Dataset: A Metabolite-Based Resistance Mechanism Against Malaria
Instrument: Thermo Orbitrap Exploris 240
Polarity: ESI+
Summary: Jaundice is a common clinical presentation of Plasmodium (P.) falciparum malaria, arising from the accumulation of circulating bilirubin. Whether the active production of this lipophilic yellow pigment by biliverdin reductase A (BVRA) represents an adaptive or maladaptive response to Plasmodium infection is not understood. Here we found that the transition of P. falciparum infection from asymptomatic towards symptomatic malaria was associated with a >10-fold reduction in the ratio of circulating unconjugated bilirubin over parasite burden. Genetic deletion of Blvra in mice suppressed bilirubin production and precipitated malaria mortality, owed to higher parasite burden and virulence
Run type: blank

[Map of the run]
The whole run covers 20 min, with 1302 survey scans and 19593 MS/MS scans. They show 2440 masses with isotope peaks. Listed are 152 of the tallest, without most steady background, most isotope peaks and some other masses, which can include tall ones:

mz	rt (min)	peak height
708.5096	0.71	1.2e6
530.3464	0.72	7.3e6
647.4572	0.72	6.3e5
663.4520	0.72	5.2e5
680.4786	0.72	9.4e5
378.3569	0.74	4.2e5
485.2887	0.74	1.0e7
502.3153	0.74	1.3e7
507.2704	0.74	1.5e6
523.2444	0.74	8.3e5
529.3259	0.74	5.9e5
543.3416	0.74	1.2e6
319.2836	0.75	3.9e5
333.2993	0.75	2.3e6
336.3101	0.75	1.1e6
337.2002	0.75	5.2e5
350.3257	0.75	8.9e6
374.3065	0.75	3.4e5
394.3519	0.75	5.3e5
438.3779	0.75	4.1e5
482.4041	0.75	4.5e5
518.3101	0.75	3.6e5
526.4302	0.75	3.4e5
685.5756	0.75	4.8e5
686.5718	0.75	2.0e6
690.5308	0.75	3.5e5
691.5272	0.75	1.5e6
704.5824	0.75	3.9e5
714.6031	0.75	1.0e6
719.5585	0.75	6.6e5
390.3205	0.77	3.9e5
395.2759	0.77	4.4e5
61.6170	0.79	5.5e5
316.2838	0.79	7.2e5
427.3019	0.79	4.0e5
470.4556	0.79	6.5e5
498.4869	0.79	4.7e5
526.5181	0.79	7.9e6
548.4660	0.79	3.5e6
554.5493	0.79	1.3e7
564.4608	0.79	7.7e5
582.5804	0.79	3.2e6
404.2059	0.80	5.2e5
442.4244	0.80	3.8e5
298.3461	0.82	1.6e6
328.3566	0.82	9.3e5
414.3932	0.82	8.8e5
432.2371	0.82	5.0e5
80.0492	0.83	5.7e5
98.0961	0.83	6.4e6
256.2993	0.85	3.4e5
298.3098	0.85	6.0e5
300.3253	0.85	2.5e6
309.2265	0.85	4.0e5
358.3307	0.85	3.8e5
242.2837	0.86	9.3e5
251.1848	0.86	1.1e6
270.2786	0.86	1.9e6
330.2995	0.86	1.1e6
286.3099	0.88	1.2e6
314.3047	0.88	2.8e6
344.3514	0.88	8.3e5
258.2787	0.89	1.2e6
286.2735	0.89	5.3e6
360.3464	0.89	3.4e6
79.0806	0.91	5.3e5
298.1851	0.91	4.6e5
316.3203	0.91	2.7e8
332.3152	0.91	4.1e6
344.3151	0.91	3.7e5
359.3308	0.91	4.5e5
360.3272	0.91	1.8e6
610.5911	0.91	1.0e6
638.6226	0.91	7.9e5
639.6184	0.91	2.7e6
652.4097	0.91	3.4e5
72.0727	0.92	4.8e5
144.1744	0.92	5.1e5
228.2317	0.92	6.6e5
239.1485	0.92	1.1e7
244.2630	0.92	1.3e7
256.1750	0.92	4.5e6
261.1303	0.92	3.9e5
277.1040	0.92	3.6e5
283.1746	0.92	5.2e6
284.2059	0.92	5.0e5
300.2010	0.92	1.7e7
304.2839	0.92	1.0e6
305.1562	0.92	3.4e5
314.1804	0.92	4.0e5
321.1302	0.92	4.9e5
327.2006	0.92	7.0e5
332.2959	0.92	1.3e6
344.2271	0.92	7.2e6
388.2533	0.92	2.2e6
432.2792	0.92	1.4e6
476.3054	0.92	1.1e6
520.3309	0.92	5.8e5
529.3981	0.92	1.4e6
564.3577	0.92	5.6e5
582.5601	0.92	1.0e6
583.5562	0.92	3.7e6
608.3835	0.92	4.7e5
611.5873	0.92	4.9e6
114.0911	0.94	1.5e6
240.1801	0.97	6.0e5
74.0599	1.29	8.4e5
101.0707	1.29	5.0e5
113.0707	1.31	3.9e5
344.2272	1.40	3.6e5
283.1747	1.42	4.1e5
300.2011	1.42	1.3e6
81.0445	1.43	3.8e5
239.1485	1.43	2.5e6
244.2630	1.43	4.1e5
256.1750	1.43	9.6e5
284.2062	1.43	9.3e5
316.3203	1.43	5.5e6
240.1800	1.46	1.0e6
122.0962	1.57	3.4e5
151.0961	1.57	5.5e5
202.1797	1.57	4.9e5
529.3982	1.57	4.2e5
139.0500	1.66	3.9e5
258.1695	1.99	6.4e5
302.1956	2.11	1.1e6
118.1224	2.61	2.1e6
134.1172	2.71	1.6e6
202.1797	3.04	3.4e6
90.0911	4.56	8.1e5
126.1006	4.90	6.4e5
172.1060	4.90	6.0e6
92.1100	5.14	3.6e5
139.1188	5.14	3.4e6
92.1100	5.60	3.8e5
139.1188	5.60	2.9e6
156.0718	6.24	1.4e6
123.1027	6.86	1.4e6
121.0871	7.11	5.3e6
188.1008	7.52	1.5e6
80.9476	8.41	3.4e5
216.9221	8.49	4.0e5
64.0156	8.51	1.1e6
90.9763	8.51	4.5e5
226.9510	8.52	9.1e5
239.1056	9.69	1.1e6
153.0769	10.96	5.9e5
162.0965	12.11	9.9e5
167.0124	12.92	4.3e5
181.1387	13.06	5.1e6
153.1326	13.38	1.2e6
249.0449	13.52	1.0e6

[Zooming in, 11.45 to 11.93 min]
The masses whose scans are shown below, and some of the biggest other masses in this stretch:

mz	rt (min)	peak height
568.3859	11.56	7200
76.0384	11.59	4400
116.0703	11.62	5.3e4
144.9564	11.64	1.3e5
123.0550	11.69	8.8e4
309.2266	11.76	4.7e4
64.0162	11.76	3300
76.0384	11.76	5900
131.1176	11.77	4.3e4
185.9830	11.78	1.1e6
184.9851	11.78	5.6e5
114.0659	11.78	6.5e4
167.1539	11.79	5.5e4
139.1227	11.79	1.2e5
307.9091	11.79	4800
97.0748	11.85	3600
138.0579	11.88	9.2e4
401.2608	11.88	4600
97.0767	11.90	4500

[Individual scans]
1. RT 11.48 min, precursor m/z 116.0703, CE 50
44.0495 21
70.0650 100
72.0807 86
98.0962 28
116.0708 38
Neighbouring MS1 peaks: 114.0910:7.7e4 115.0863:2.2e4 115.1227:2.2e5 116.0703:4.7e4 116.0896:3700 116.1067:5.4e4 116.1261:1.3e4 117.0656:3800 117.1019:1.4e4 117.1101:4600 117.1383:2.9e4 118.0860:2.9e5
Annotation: Losses from the precursor: CO2 to 72.0807, CH2O2 to 70.0650. Ion C5H10NO2+, likely [M+H]+ of C5H9NO2; structure open. The spectrum may be mixed.

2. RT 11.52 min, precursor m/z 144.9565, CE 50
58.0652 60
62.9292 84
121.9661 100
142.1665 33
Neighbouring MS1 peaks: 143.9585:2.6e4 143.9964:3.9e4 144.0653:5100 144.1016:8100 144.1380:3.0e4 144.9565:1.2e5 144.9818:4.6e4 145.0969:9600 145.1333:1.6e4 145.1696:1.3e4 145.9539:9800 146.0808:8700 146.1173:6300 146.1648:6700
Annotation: Reads as inorganic or metal-containing ion. This scan alone may not settle the call.

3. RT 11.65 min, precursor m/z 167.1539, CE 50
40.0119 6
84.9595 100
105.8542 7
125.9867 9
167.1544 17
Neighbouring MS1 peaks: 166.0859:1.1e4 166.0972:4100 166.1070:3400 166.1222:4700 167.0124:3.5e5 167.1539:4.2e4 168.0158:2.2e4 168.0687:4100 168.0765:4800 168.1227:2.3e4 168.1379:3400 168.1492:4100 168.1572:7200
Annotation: Reads as inorganic or metal-containing ion. This scan alone may not settle the call. The spectrum may be mixed.

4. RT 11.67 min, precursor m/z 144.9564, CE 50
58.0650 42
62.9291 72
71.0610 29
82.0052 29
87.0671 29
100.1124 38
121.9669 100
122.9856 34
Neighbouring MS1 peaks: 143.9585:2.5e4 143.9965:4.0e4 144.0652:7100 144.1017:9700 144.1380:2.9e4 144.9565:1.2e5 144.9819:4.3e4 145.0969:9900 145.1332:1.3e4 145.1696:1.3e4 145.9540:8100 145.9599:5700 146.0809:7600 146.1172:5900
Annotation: Reads as inorganic or metal-containing ion.

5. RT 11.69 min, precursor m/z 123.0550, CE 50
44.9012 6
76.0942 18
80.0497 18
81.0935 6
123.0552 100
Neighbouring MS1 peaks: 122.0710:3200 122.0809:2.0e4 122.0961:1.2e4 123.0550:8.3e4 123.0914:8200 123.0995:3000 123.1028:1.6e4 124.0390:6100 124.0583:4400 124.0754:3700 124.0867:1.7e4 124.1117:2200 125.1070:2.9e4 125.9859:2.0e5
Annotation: Losses from the precursor: HNCO to 80.0497. Ion formula C6H7N2O+; adduct and structure open. This scan alone may not settle the call.

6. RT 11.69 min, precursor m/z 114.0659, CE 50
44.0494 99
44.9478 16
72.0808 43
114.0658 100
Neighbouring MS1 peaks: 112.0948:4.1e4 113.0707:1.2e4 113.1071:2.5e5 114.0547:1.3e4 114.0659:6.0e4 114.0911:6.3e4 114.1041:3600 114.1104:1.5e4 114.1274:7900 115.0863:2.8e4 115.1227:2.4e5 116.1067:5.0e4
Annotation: Ion C4H8N3O+, likely [M+H]+ of C4H7N3O; structure open. The spectrum may be mixed.
Candidates for C4H7N3O [M+H]+, with the chance of each: Creatinine, CN1CC(=O)NC1=N: 26%; none of these: 74%

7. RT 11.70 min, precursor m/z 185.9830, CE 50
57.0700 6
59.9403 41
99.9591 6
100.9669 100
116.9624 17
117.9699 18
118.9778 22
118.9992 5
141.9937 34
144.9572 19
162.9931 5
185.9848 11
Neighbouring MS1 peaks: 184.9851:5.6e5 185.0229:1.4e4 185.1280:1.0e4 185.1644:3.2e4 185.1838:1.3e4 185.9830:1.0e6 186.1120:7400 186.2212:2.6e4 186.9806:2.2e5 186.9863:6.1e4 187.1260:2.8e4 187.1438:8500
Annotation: Reads as inorganic or metal-containing ion.

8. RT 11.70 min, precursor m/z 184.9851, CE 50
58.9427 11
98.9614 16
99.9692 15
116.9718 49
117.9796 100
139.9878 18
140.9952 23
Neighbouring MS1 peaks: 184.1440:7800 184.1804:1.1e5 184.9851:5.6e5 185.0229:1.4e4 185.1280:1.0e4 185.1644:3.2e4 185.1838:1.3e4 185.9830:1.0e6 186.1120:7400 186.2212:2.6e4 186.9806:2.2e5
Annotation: Reads as inorganic or metal-containing ion.

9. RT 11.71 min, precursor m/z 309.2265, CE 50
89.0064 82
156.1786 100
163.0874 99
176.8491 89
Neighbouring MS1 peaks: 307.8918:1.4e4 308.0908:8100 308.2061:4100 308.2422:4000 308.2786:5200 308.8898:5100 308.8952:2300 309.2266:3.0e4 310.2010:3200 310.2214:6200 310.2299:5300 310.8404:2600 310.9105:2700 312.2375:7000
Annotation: Ion formula probably C15H33O6+. This scan alone may not settle the call. Much of the strong signal is not assigned to this ion.

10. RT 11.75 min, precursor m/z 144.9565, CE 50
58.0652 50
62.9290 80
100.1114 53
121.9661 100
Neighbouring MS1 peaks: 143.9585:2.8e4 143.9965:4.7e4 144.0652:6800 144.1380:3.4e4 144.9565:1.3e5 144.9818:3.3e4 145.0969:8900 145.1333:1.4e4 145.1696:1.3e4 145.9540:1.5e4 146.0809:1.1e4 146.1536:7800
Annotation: Reads as inorganic or metal-containing ion.

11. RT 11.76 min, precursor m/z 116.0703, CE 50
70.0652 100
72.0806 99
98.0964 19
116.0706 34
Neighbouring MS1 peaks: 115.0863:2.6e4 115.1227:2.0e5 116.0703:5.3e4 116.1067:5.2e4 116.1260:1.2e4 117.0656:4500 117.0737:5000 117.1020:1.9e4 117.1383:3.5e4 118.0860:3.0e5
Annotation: Losses from the precursor: CO2 to 72.0806, CH2O2 to 70.0652. [M+H]+ of C5H9NO2; best candidate, uncertain: Proline, O=C(O)C1CCCN1. The spectrum may be mixed.
Candidates for C5H9NO2 [M+H]+, with the chance of each: Proline, O=C(O)C1CCCN1: 52%; Allylglycine, C=CCC(N)C(=O)O: 3%; none of these: 45%

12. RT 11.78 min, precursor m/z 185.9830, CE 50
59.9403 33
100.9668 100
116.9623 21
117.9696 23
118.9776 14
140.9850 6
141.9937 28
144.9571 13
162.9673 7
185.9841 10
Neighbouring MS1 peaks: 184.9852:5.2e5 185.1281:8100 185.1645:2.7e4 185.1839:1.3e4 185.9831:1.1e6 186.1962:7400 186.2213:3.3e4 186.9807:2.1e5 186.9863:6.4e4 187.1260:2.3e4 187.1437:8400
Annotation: Reads as inorganic or metal-containing ion.

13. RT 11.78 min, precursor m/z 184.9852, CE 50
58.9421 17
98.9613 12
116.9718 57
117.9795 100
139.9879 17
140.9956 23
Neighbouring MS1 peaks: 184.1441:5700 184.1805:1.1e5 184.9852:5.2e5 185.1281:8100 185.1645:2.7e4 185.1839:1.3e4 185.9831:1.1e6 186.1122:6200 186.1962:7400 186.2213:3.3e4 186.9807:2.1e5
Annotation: Reads as inorganic or metal-containing ion.

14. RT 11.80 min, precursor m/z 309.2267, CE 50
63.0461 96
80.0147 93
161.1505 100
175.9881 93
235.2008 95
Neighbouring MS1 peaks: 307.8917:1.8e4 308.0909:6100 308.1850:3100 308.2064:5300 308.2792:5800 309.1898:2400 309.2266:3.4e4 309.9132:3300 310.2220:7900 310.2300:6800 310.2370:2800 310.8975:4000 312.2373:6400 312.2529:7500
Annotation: Ion formula probably C15H33O6+. This scan alone may not settle the call. Much of the strong signal is not assigned to this ion.

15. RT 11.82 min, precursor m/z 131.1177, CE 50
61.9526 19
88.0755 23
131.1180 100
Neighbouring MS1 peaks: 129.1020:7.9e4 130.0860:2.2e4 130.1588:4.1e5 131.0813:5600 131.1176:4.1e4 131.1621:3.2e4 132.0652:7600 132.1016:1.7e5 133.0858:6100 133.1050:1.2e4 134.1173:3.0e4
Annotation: Ion C6H15N2O+, likely [M+H]+ of C6H14N2O; structure open.

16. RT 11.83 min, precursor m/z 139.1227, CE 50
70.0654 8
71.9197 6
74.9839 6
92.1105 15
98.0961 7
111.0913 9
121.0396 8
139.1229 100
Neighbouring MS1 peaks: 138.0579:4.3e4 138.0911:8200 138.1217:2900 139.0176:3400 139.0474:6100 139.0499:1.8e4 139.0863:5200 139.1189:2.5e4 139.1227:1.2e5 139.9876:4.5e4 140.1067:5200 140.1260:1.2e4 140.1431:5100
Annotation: Losses from the precursor: C2H4 to 111.0913. Ion formula C8H15N2+; adduct and structure open.

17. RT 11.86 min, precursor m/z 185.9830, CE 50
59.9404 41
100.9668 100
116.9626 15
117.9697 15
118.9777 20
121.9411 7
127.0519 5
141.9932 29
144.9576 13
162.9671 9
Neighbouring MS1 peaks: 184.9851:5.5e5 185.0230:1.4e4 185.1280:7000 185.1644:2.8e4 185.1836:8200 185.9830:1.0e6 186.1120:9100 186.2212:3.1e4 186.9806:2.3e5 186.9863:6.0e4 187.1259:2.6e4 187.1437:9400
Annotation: Reads as inorganic or metal-containing ion.

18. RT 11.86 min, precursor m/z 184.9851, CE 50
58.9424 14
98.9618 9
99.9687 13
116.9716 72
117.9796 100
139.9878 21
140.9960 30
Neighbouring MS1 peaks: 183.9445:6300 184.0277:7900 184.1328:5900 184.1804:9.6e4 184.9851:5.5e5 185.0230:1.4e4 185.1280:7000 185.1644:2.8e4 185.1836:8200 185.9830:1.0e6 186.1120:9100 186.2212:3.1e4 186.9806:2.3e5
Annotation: Reads as inorganic or metal-containing ion.

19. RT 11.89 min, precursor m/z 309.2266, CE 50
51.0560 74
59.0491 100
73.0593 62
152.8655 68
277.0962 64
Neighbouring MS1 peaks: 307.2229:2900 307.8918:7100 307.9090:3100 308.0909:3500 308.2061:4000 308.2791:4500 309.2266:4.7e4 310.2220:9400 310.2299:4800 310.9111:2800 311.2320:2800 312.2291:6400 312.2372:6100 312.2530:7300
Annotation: Ion formula probably C15H33O6+. Much of the strong signal is not assigned to this ion.

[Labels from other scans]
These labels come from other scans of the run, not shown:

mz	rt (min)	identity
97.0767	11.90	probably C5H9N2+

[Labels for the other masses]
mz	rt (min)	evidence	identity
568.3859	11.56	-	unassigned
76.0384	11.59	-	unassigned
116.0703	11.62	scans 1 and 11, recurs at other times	tentatively Proline, C5H9NO2 [M+H]+ (the spectrum may be mixed) (perhaps background, or a peak's tail)
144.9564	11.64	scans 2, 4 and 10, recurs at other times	probably an inorganic or metal-containing ion (perhaps background, or a peak's tail)
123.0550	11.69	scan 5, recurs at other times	probably C6H7N2O+ (perhaps background, or a peak's tail)
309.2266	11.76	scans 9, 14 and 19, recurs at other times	tentatively C15H33O6+ (the spectrum may be mixed) (perhaps background, or a peak's tail)
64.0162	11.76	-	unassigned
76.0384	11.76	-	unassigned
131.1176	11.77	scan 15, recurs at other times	probably C6H14N2O [M+H]+ (perhaps background, or a peak's tail)
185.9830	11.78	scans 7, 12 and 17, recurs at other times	probably an inorganic or metal-containing ion (perhaps background, or a peak's tail)
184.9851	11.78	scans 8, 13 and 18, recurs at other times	probably an inorganic or metal-containing ion (perhaps background, or a peak's tail)
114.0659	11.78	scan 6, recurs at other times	probably C4H7N3O [M+H]+ (the spectrum may be mixed) (perhaps background, or a peak's tail)
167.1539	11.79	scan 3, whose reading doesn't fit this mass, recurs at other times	unassigned (perhaps background, or a peak's tail)
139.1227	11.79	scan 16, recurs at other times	probably C8H15N2+ (perhaps background, or a peak's tail)
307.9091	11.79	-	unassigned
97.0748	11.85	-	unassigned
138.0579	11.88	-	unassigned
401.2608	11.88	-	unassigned